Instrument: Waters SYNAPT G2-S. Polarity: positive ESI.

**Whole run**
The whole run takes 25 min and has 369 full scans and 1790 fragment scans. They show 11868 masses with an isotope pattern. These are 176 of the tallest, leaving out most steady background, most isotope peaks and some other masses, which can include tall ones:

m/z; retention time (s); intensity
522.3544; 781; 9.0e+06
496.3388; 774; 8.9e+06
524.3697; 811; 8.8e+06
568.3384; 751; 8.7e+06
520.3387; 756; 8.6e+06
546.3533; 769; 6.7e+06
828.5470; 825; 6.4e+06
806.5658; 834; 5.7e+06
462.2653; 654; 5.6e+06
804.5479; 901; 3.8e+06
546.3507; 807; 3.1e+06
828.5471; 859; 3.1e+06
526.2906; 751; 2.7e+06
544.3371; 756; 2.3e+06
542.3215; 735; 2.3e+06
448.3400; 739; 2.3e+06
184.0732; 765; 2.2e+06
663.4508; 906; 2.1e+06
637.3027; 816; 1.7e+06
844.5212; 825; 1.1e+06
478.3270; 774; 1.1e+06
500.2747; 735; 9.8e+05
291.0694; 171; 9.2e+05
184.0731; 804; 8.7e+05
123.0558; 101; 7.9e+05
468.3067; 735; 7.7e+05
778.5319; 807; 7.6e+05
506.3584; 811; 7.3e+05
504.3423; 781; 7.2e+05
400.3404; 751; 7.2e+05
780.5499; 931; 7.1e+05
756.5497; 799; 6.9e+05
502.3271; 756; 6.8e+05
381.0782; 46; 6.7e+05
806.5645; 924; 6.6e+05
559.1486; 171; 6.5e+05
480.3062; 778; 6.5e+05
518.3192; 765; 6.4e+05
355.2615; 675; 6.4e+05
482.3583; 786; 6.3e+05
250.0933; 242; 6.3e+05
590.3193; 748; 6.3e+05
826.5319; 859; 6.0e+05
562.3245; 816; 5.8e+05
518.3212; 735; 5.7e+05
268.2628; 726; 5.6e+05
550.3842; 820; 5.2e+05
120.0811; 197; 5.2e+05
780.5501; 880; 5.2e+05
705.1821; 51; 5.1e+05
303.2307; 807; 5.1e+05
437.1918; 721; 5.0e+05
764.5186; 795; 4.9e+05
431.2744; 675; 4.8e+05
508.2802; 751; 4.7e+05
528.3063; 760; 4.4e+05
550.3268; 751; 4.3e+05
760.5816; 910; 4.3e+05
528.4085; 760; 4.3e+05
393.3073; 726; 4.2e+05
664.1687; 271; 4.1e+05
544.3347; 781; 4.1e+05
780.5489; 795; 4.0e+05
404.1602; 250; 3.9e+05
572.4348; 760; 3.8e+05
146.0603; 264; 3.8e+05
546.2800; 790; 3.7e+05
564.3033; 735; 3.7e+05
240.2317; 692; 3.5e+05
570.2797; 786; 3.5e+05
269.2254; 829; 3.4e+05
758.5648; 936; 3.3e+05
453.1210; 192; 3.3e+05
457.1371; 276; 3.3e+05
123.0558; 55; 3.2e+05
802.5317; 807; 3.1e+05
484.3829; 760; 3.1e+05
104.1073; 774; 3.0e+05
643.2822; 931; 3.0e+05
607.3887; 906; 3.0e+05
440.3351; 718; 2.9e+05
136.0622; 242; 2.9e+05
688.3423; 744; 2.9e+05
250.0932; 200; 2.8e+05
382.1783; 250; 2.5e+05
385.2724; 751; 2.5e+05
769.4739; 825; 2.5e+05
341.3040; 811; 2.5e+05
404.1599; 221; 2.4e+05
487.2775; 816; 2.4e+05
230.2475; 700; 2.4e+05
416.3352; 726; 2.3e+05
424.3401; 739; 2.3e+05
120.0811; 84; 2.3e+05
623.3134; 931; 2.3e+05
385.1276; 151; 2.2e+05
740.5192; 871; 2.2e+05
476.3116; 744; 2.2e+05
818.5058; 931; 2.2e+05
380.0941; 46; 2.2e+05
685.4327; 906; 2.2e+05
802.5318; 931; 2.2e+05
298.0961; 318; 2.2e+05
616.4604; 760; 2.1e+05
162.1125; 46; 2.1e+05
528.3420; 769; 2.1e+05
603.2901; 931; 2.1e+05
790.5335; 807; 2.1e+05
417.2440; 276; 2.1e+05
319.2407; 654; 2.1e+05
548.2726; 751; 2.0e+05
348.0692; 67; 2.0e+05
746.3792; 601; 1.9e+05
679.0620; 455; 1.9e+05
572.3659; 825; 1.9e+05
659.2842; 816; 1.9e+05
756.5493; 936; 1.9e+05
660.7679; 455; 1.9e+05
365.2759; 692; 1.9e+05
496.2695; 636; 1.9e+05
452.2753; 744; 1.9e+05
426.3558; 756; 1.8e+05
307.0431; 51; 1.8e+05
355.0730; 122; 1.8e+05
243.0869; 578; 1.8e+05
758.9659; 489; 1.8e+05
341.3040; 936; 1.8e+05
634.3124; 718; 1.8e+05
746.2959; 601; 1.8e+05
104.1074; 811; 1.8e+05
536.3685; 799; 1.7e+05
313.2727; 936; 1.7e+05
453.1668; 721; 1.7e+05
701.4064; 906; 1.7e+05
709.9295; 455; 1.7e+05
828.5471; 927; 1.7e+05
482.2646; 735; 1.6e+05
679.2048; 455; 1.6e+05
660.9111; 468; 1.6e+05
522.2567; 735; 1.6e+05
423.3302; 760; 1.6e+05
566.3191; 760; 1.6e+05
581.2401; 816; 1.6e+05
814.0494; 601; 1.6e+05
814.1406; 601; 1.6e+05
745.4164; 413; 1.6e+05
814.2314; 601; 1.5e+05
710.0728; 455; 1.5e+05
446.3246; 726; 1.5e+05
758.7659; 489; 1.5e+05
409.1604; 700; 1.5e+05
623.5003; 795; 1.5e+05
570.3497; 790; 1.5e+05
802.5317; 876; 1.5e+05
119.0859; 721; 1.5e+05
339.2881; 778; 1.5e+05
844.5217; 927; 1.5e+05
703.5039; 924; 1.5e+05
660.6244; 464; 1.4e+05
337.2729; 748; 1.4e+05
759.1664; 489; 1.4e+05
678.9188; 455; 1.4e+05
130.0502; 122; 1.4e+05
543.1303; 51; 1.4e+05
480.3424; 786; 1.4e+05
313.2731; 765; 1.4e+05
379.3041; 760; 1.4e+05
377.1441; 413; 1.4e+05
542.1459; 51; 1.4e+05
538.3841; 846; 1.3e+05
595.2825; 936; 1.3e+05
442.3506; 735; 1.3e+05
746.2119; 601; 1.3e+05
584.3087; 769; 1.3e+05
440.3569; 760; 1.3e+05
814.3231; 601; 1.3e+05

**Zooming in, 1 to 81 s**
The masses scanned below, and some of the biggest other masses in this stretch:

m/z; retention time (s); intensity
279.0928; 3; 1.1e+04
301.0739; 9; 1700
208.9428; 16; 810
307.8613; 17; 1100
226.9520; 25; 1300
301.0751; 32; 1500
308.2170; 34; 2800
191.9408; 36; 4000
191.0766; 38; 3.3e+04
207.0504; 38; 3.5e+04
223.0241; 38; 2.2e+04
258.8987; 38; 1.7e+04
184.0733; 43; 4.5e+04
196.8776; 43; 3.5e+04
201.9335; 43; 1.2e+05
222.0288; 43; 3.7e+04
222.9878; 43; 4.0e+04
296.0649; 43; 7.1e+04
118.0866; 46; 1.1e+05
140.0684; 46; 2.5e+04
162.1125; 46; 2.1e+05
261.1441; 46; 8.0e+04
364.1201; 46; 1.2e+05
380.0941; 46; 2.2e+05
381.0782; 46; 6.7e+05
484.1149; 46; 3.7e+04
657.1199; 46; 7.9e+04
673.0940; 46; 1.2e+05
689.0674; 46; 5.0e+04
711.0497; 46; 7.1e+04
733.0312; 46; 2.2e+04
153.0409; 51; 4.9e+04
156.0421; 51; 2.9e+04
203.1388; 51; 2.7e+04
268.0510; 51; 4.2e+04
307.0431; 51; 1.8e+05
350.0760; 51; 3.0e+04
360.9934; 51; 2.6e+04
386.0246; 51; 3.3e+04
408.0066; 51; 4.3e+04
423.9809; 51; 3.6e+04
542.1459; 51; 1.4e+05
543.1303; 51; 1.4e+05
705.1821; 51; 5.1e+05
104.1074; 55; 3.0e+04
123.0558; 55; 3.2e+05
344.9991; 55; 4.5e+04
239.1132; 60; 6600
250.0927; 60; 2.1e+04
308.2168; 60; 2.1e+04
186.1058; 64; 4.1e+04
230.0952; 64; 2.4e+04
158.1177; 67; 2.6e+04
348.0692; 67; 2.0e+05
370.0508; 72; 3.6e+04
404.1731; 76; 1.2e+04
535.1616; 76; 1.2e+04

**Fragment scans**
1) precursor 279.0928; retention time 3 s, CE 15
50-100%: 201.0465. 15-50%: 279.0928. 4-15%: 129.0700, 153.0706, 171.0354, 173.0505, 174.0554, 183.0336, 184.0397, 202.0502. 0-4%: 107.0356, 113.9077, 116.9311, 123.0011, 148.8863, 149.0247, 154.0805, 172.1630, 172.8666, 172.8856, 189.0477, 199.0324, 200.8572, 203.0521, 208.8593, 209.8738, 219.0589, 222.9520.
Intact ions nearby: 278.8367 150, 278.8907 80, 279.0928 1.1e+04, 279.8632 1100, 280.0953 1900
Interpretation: Tentatively Triphenylphosphine oxide, O=P(c1ccccc1)(c1ccccc1)c1ccccc1 (C18H15OP, [M+H]+). Estimated probability 0.69. Class: Benzene and substituted derivatives. A better scan would help confirm this.
Peaks:
- 201.0465 C12H10OP+ loss of C6H6
- 279.0928 C18H16OP+ precursor
Ranked candidates for C18H15OP [M+H]+:
- 0.69 Triphenylphosphine oxide, O=P(c1ccccc1)(c1ccccc1)c1ccccc1
- 0.31 not listed

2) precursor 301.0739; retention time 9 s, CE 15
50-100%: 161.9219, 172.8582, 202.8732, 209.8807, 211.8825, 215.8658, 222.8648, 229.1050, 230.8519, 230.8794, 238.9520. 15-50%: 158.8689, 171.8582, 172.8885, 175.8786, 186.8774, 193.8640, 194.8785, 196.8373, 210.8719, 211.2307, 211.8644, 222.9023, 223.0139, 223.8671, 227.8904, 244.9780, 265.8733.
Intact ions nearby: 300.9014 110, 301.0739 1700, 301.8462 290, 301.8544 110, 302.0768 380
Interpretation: Composition C18H15NaOP+; not identified further. This ion alone may not settle the call. Much of the strong signal is not assigned to this ion.

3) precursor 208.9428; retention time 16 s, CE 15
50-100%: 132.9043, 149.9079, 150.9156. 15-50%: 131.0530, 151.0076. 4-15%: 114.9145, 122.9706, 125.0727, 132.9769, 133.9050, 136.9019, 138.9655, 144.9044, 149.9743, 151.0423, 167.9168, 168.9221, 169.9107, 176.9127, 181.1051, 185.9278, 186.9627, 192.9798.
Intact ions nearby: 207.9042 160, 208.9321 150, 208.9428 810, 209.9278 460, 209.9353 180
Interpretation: Reads as inorganic or metal-containing ion. Estimated probability 0.80.

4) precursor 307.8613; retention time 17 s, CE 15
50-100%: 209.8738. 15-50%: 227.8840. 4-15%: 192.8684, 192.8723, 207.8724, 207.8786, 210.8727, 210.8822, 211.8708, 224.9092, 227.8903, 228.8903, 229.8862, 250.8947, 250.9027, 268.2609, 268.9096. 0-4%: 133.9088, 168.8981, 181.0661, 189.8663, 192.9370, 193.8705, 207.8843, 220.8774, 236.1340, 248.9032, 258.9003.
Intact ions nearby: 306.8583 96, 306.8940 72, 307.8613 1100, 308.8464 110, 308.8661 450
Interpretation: Reads as inorganic or metal-containing ion. Estimated probability 0.80.

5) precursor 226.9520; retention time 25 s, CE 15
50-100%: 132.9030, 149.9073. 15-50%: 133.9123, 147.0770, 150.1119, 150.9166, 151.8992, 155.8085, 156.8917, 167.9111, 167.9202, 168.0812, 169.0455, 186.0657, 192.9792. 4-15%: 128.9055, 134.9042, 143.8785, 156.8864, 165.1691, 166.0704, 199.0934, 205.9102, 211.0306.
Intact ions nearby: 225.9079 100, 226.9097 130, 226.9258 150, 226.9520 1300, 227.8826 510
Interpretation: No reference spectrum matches. No confident formula.

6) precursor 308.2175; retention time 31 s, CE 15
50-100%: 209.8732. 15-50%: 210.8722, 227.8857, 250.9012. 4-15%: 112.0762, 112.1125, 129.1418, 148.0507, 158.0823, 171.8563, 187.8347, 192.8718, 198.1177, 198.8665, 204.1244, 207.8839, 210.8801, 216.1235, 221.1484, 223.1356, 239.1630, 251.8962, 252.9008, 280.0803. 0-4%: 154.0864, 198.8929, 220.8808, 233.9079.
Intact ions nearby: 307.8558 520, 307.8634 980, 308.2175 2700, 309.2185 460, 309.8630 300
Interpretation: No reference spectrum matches. No confident formula. Small ions: 112.1125 C7H14N+. The spectrum may be mixed.

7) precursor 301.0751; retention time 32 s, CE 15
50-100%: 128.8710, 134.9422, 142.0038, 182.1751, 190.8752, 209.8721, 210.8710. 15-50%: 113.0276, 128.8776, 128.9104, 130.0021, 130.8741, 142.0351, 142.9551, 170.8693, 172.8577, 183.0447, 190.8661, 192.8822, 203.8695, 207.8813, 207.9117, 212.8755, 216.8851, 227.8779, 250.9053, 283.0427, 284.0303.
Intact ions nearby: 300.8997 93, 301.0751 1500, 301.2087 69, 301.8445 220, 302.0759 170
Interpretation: Best ion formula, uncertain: C18H15NaOP+. This ion alone may not settle the call. Much of the strong signal is not assigned to this ion.

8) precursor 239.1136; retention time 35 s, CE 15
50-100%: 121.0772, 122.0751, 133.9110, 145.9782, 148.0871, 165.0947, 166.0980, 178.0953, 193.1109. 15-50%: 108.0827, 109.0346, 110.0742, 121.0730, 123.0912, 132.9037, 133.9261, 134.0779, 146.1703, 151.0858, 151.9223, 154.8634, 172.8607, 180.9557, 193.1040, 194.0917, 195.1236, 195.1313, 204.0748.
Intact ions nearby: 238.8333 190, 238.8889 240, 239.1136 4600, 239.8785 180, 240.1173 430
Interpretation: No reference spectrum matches. No confident formula. Small ions: 148.0871 C8H10N3+, 123.0912 C7H11N2+.

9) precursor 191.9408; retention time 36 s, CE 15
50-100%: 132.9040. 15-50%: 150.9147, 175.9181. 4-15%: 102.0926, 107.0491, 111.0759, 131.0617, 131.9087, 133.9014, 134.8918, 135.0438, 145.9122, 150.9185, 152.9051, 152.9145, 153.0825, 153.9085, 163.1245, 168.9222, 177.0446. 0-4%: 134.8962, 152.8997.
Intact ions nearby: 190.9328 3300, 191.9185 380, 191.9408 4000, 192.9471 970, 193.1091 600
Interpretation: Reads as inorganic or metal-containing ion. Estimated probability 0.80.

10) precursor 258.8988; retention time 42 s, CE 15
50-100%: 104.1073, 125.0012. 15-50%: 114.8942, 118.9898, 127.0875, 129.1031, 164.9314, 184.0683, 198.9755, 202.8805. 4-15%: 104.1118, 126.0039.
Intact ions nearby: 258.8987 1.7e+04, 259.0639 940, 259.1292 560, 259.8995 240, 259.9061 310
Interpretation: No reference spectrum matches. No confident formula.

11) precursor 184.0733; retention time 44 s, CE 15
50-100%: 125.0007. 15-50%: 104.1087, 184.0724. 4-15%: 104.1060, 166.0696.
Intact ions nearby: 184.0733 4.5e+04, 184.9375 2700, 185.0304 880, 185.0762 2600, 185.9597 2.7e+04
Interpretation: Best ion formula, uncertain: C5H15NO4P+. Estimated probability 0.55.
Peaks:
- 125.0007 C2H6O4P+ loss of C3H9N
- 184.0724 C5H15NO4P+ precursor

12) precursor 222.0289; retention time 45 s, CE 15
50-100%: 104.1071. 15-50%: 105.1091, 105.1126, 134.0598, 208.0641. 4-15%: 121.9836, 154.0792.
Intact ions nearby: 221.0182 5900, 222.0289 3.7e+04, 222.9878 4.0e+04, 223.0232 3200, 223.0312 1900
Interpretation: Best ion formula, uncertain: C5H14KNO4P+. This ion alone may not settle the call. Estimated probability 0.51.
Peaks:
- 104.1071 C5H14NO+

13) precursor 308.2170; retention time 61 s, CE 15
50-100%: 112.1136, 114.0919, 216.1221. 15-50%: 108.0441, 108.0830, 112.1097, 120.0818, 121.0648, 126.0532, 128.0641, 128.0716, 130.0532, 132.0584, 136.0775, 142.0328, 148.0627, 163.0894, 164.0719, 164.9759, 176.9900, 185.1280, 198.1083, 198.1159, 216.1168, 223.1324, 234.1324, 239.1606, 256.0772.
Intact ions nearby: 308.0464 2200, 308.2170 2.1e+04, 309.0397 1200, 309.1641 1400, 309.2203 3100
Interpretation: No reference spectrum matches. No confident formula. Small ions: 120.0818 C8H10N+, 114.0919 C6H12NO+. Possible markers: 120.0818 (phenylalanine immonium).

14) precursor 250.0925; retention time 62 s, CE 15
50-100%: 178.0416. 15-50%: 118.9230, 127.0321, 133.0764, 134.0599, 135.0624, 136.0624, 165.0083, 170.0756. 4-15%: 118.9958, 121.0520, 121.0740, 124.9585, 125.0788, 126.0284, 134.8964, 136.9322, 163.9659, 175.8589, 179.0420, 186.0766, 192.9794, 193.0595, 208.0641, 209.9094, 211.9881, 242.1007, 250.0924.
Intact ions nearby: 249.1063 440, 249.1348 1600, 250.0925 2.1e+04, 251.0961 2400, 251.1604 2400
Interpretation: Composition C10H12N5O3+; not identified further. This ion alone may not settle the call. Much of the strong signal is not assigned to this ion.

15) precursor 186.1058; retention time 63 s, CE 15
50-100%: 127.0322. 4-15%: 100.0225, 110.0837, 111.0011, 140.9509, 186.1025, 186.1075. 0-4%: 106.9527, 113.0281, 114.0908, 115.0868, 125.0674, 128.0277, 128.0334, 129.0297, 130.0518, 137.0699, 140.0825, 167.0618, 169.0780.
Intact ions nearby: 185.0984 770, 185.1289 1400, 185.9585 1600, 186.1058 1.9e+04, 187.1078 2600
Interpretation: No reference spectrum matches. Formula candidates: C8H16N3S+ 0.43. Losses from the precursor: C3H9N to 127.0322.

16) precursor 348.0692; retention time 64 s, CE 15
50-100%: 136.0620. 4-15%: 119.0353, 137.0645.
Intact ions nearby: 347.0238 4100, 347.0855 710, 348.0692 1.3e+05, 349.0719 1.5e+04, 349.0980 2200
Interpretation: Likely adenosine 5'-monophosphate, Nc1ncnc2c1ncn2C1OC(COP(=O)(O)O)C(O)C1O or a close isomer (C10H14N5O7P, [M+H]+). Estimated probability 0.84.
Peaks:
- 119.0353 C5H3N4+
- 136.0620 C5H6N5+
Ranked candidates for C10H14N5O7P [M+H]+:
- 0.29 adenosine 5'-monophosphate, Nc1ncnc2c1ncn2C1OC(COP(=O)(O)O)C(O)C1O
- 0.05 3'-AMP, Nc1ncnc2c1ncn2C1OC(CO)C(OP(=O)(O)O)C1O
- 0.04 2'-Adenylic acid, Nc1ncnc2c1ncn2C1OC(CO)C(O)C1OP(=O)(O)O
- 0.62 not listed

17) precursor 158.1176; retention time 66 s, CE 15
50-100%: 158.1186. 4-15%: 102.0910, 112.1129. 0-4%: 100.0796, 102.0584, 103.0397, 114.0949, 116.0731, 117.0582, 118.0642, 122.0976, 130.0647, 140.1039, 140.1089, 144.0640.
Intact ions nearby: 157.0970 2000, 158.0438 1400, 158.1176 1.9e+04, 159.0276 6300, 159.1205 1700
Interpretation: Composition C8H16NO2+; not identified further. A better scan would help confirm this.

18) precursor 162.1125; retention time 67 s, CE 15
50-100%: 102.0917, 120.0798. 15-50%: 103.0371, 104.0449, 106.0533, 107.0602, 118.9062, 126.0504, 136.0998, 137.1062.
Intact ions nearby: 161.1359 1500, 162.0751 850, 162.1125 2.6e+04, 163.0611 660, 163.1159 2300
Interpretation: Composition C7H16NO3+; not identified further. A better scan would help confirm this. Much of the strong signal is not assigned to this ion.

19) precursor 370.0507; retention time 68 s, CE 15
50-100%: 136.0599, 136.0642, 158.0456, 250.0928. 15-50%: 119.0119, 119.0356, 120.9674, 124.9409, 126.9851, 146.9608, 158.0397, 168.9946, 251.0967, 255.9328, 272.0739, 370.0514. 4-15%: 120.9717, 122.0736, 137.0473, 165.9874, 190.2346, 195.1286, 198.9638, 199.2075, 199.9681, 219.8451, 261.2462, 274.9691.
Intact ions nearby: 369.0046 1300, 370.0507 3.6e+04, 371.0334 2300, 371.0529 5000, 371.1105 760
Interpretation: Elutes with scan 16, and together they fit one molecule, C10H14N5O7P, as [M+H]+ there and [M+Na]+ here. The ion is then C10H14N5NaO7P+.
Peaks:
- 165.9874 CH6NNaO5P+
- 250.0928 C8H13N5NaO3+
- 370.0514 C10H14N5NaO7P+ precursor

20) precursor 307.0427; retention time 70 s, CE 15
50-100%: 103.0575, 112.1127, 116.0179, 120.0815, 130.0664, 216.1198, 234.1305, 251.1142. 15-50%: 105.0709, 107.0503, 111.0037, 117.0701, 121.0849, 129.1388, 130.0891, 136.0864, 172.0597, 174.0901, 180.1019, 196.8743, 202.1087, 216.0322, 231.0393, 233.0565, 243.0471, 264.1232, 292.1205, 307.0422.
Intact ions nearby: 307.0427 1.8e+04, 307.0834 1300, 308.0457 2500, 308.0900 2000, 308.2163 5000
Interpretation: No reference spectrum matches. No confident formula. Small ions: 105.0709 C8H9+.

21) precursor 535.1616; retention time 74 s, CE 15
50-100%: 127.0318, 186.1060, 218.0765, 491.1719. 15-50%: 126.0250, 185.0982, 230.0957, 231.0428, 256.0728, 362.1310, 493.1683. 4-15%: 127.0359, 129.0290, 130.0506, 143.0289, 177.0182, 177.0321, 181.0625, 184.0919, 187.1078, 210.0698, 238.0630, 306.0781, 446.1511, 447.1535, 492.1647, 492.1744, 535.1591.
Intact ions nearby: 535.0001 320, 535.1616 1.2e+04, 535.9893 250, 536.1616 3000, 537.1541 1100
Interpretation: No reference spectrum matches. No confident formula. Small ions: 130.0506 C5H8NO3+.

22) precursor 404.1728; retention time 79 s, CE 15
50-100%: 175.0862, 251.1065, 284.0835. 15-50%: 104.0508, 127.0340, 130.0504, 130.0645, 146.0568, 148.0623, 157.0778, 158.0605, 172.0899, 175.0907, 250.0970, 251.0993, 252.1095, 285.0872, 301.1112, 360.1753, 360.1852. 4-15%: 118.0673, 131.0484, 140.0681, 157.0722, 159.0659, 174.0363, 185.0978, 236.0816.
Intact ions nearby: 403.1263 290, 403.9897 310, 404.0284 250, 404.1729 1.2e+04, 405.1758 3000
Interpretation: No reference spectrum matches. No confident formula. Losses from the precursor: CO2 to 360.1852. Small ions: 130.0504 C5H8NO3+.

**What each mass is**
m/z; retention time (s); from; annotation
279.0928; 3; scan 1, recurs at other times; tentatively Triphenylphosphine oxide, C18H15OP [M+H]+, usually a lab contaminant (perhaps background, or a peak's tail)
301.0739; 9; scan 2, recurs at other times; probably C18H15NaOP+ (the spectrum may be mixed) (perhaps background, or a peak's tail)
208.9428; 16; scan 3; probably an inorganic or metal-containing ion
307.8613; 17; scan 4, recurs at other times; probably an inorganic or metal-containing ion (perhaps background, or a peak's tail)
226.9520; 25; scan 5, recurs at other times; no label (perhaps background, or a peak's tail)
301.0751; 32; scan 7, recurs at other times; tentatively C18H15NaOP+ (the spectrum may be mixed) (perhaps background, or a peak's tail)
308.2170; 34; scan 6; no label
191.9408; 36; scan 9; probably an inorganic or metal-containing ion
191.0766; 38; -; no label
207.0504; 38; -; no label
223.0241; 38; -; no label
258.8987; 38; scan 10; no label
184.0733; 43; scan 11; tentatively C5H15NO4P+
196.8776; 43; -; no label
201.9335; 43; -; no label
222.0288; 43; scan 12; tentatively C5H14KNO4P+
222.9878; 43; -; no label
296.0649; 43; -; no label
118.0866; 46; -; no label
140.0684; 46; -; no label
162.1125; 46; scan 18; probably C7H16NO3+ (the spectrum may be mixed)
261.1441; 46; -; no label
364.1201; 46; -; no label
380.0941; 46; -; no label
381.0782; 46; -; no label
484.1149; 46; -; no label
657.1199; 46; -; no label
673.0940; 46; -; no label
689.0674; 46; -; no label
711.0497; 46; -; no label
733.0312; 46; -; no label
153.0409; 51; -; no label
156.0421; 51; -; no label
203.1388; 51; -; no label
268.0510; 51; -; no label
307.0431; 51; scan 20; no label
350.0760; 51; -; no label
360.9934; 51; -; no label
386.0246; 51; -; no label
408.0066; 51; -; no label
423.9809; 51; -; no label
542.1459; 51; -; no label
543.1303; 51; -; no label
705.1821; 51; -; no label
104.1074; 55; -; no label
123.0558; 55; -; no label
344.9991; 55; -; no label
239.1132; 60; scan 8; no label
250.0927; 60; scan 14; probably C10H12N5O3+ (the spectrum may be mixed)
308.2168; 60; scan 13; no label
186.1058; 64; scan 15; no label
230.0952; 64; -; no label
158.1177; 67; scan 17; probably C8H16NO2+
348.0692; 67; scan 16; likely adenosine 5'-monophosphate or an isomer, C10H14N5O7P [M+H]+
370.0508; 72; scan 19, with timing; probably [M+Na]+ of the molecule that gives 348.0692 (likely adenosine 5'-monophosphate or an isomer)
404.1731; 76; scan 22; no label
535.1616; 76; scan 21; no label

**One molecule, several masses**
- At 67 s, 2 masses probably come from one molecule, likely adenosine 5'-monophosphate or an isomer (C10H14N5O7P): 348.0692 [M+H]+ and 370.0508 [M+Na]+.